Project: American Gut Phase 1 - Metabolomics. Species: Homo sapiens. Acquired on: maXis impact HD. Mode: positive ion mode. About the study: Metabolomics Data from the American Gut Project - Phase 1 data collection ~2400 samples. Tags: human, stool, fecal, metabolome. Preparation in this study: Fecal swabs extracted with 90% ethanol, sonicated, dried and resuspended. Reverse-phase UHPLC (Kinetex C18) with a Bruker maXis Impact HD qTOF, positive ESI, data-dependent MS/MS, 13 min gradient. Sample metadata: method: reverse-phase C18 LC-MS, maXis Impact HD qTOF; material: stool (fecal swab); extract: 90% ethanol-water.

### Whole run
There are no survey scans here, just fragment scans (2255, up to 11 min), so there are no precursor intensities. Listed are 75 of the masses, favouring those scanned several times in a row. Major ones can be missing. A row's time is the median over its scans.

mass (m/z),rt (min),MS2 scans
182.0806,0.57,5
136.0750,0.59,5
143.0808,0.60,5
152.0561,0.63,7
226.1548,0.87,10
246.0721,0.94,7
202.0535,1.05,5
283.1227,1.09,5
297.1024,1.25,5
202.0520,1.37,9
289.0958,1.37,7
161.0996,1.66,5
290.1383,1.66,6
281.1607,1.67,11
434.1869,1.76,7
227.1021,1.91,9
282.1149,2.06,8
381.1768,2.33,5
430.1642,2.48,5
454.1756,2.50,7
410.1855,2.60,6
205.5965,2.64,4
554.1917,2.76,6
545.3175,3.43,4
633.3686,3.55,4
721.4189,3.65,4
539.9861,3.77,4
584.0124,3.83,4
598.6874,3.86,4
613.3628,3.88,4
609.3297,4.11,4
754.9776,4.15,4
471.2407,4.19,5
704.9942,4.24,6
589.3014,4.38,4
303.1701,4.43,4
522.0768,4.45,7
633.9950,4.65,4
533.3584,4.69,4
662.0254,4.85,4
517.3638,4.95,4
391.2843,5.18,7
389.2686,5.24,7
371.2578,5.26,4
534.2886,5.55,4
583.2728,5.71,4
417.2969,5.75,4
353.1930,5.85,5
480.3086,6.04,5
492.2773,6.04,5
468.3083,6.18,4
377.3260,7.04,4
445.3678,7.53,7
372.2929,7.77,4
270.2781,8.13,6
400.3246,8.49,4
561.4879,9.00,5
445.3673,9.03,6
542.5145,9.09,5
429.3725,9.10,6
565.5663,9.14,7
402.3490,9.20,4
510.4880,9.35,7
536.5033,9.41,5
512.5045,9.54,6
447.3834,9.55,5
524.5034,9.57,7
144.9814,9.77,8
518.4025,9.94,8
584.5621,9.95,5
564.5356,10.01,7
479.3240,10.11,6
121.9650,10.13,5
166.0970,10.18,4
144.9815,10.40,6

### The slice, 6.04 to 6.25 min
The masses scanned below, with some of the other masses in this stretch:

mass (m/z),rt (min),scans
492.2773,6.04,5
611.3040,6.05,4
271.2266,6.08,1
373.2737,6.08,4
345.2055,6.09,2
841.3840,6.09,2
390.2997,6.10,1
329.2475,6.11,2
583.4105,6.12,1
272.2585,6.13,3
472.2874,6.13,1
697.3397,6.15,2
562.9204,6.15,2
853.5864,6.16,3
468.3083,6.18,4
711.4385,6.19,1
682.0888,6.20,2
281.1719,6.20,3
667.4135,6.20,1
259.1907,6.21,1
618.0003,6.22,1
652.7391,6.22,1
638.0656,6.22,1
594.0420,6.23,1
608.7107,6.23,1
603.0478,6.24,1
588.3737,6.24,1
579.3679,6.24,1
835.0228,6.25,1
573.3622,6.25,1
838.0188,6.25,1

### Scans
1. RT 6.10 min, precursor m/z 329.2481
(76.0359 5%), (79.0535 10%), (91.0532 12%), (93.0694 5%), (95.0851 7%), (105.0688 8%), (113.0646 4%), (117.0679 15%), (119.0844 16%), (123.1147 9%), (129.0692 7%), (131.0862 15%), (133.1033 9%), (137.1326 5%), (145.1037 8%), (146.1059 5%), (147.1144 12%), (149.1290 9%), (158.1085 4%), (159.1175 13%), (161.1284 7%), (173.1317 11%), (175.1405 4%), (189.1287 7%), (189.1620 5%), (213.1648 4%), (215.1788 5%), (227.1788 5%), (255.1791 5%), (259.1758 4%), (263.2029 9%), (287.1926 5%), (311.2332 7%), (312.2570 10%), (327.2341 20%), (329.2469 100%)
Best ion formula, uncertain: C22H33O2+. This scan alone may not settle the call.

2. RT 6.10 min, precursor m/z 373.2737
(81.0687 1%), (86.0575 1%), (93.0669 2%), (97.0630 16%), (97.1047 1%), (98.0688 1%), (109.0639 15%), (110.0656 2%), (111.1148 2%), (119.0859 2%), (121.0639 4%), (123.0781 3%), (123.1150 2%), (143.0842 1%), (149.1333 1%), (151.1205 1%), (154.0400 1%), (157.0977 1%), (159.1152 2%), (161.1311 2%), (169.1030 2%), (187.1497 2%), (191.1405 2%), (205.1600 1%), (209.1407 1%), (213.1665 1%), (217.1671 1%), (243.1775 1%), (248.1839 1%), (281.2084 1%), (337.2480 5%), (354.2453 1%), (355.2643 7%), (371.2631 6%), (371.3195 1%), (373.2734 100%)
Composition C24H37O3+; not identified further. This scan alone may not settle the call.

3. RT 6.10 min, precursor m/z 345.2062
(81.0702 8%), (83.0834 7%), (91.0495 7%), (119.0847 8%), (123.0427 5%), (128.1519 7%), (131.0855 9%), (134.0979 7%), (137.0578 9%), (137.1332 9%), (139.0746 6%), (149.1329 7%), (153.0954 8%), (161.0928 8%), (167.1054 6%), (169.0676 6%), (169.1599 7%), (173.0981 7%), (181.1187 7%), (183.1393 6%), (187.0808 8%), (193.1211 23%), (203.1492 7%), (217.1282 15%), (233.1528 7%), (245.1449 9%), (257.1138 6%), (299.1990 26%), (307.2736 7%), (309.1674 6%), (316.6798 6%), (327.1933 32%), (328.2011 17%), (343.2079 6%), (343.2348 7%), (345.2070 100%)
Tentatively 11-Nor-9-carboxy-.DELTA.9-THC, CCCCCc1cc(O)c2c(c1)OC(C)(C)C1CCC(C(=O)O)=CC21 (C21H28O4, [M+H]+).

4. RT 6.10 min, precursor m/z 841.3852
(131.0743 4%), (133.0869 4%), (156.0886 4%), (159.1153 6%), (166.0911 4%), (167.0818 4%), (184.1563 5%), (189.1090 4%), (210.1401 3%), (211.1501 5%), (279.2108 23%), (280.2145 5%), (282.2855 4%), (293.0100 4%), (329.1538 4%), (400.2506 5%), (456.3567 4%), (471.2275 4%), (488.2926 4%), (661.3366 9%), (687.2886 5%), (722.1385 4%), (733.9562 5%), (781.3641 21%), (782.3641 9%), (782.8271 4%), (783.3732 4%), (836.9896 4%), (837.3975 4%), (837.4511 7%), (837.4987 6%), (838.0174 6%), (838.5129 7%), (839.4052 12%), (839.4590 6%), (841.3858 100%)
Best ion formula, uncertain: C39H62NaO18+. This ion alone may not settle the call.

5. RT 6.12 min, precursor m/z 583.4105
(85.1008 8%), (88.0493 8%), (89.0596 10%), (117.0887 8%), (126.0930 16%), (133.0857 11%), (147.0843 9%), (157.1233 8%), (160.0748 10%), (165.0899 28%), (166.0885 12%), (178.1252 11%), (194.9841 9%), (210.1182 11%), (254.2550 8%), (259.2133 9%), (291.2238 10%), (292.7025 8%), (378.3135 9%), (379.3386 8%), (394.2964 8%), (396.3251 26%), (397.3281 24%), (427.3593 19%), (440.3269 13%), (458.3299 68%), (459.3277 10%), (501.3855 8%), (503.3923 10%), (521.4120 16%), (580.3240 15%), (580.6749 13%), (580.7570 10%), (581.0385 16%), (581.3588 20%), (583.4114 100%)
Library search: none. Formula: undetermined. Fragments with one fitting formula: 89.0596 C4H9O2+, 85.1008 C6H13+.

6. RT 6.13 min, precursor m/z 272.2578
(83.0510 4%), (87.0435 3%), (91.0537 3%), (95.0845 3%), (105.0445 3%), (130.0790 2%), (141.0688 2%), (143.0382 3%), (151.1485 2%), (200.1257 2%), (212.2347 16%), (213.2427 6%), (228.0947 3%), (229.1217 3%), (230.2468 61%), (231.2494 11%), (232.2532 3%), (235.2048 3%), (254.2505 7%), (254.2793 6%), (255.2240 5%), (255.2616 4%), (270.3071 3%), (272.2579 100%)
Composition C16H34NO2+; not identified further. This scan alone may not settle the call.
Assigned peaks:
87.0435 = C4H7O2+
91.0537 = C7H7+
95.0845 = C7H11+
230.2468 = C14H32NO+
272.2579 = C16H34NO2+ precursor

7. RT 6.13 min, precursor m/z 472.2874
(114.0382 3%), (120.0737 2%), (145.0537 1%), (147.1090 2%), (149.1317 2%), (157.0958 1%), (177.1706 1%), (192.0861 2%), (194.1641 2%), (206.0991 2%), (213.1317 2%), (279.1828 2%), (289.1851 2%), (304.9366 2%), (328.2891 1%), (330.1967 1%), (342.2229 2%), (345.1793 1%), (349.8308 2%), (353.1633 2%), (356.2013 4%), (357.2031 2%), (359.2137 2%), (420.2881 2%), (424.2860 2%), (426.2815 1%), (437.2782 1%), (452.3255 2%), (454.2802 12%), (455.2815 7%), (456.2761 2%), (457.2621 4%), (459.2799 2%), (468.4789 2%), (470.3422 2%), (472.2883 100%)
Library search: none. Formula: undetermined. Precursor loses CH2O2 to 426.2815. Fragments with one fitting formula: 149.1317 C11H17+.

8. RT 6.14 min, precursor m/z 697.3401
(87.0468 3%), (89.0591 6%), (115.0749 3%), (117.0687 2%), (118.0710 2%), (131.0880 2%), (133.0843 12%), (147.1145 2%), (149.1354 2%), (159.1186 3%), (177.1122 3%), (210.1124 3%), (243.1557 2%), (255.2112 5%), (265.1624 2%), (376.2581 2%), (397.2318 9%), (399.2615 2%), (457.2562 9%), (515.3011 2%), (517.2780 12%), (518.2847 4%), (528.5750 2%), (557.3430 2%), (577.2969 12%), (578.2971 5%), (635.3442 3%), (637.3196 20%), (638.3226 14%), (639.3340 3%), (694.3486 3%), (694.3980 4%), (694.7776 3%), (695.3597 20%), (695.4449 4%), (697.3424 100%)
Best ion formula, uncertain: C33H54NaO14+. This scan alone may not settle the call.
Assigned peaks:
89.0591 = C4H9O2+
115.0749 = C6H11O2+
117.0687 = C9H9+
177.1122 = C8H17O4+
243.1557 = C11H24NaO4+
255.2112 = C19H27+
265.1624 = C12H25O6+
397.2318 = C23H34NaO4+
457.2562 = C25H38NaO6+
515.3011 = C30H43O7+
517.2780 = C27H42NaO8+
518.2847 = C27H43NaO8+•
557.3430 = C31H50NaO7+
638.3226 = C31H51NaO12+•
697.3424 = C33H54NaO14+ precursor

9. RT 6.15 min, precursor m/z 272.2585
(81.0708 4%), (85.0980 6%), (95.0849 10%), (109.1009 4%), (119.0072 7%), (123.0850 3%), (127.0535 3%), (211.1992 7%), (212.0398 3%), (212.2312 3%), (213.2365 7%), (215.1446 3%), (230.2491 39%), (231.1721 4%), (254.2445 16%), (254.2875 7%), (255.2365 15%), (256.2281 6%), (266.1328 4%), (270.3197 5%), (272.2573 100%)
Composition C16H34NO2+; not identified further. This scan alone may not settle the call.

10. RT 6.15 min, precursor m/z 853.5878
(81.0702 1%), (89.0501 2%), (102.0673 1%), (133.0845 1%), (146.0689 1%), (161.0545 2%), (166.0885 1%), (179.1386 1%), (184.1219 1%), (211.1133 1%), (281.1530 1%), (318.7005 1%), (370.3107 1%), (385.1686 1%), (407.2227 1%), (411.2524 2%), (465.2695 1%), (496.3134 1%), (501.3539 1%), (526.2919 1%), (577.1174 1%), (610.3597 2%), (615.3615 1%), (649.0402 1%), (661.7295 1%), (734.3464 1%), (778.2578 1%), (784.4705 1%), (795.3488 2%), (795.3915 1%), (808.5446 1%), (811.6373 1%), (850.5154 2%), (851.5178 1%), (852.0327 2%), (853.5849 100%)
Best ion formula, uncertain: C42H86NaO15+. This ion alone may not settle the call.

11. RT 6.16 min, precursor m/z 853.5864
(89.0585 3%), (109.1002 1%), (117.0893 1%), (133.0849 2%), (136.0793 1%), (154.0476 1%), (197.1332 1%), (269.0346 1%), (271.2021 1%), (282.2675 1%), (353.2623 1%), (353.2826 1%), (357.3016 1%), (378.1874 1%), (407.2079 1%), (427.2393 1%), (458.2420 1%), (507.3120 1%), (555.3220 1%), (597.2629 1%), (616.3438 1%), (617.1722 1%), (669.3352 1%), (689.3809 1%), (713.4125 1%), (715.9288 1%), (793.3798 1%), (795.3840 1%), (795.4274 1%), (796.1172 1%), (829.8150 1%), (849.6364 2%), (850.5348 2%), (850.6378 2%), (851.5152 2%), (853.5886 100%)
Best ion formula, uncertain: C42H86NaO15+. This ion alone may not settle the call.

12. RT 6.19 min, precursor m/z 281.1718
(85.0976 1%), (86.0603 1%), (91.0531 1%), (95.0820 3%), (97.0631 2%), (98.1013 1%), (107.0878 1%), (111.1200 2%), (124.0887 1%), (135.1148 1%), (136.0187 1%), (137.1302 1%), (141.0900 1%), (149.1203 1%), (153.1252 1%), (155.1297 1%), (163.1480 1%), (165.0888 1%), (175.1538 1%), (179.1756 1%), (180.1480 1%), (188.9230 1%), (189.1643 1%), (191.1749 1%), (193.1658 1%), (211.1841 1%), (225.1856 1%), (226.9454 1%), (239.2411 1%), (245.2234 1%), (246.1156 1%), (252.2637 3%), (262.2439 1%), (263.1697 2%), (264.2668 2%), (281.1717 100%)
Composition C14H26NaO4+; not identified further. This ion alone may not settle the call.

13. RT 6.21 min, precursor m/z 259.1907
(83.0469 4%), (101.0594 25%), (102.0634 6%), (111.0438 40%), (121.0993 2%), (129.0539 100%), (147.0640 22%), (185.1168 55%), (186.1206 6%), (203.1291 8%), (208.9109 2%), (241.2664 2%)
Putatively dibutyladipate (C14H26O4, [M+H]+): CCCCOC(=O)CCCCC(=O)OCCCC Regioisomers cannot be ruled out by MS2.
Assigned peaks:
101.0594 = C5H9O2+ (*C(=O)OCCCC)
111.0438 = C6H7O2+
129.0539 = C6H9O3+
147.0640 = C6H11O4+
185.1168 = C10H17O3+ (*C(=O)CCCCC(=O)OCCCC)

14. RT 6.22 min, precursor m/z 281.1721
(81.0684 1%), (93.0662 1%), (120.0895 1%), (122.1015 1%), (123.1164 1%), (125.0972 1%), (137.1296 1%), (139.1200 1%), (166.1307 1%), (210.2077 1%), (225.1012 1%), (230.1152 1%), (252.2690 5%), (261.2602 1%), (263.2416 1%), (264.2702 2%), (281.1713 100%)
Comes out with scan 13, and the two masses fit one molecule, C14H26O4, as [M+H]+ there and [M+Na]+ here. That would make the ion C14H26NaO4+.

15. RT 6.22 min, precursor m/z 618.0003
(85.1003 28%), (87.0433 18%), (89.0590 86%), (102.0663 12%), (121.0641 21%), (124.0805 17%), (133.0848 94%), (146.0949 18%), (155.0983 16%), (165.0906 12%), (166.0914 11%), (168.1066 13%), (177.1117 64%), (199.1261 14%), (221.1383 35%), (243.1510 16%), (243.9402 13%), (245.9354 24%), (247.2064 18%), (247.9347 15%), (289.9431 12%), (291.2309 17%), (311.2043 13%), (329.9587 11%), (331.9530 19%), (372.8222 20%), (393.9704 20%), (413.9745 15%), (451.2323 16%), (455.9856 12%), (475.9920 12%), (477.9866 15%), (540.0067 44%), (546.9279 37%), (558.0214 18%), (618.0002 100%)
Likely inorganic or metal-containing ion. This scan alone may not settle the call.

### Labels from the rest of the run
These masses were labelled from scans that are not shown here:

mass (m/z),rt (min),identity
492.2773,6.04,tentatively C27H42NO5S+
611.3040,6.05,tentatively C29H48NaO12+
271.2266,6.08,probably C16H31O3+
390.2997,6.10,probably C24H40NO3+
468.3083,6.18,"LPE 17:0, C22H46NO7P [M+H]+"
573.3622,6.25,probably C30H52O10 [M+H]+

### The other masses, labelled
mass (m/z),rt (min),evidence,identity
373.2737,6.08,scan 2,probably C24H37O3+
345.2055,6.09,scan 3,"tentatively 11-Nor-9-carboxy-.DELTA.9-THC, C21H28O4 [M+H]+"
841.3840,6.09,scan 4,tentatively C39H62NaO18+
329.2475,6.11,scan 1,tentatively C22H33O2+
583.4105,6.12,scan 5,no label
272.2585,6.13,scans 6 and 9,probably C16H34NO2+
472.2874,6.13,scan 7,no label
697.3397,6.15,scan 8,tentatively C33H54NaO14+
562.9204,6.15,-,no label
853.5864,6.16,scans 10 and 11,tentatively C42H86NaO15+
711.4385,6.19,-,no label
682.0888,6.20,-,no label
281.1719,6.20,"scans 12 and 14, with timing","probably [M+Na]+ of the molecule that gives 259.1907 (putatively dibutyladipate), usually a lab contaminant"
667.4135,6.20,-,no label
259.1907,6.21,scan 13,"putatively dibutyladipate, C14H26O4 [M+H]+, usually a lab contaminant"
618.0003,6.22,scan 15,probably an inorganic or metal-containing ion
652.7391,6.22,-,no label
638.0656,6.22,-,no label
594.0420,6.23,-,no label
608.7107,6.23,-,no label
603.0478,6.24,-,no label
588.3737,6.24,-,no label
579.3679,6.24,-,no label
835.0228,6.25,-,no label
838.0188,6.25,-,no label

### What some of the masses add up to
- At 6.21 min, 2 masses probably come from one molecule, putatively dibutyladipate (C14H26O4), usually a lab contaminant: 259.1907 [M+H]+ and 281.1719 [M+Na]+.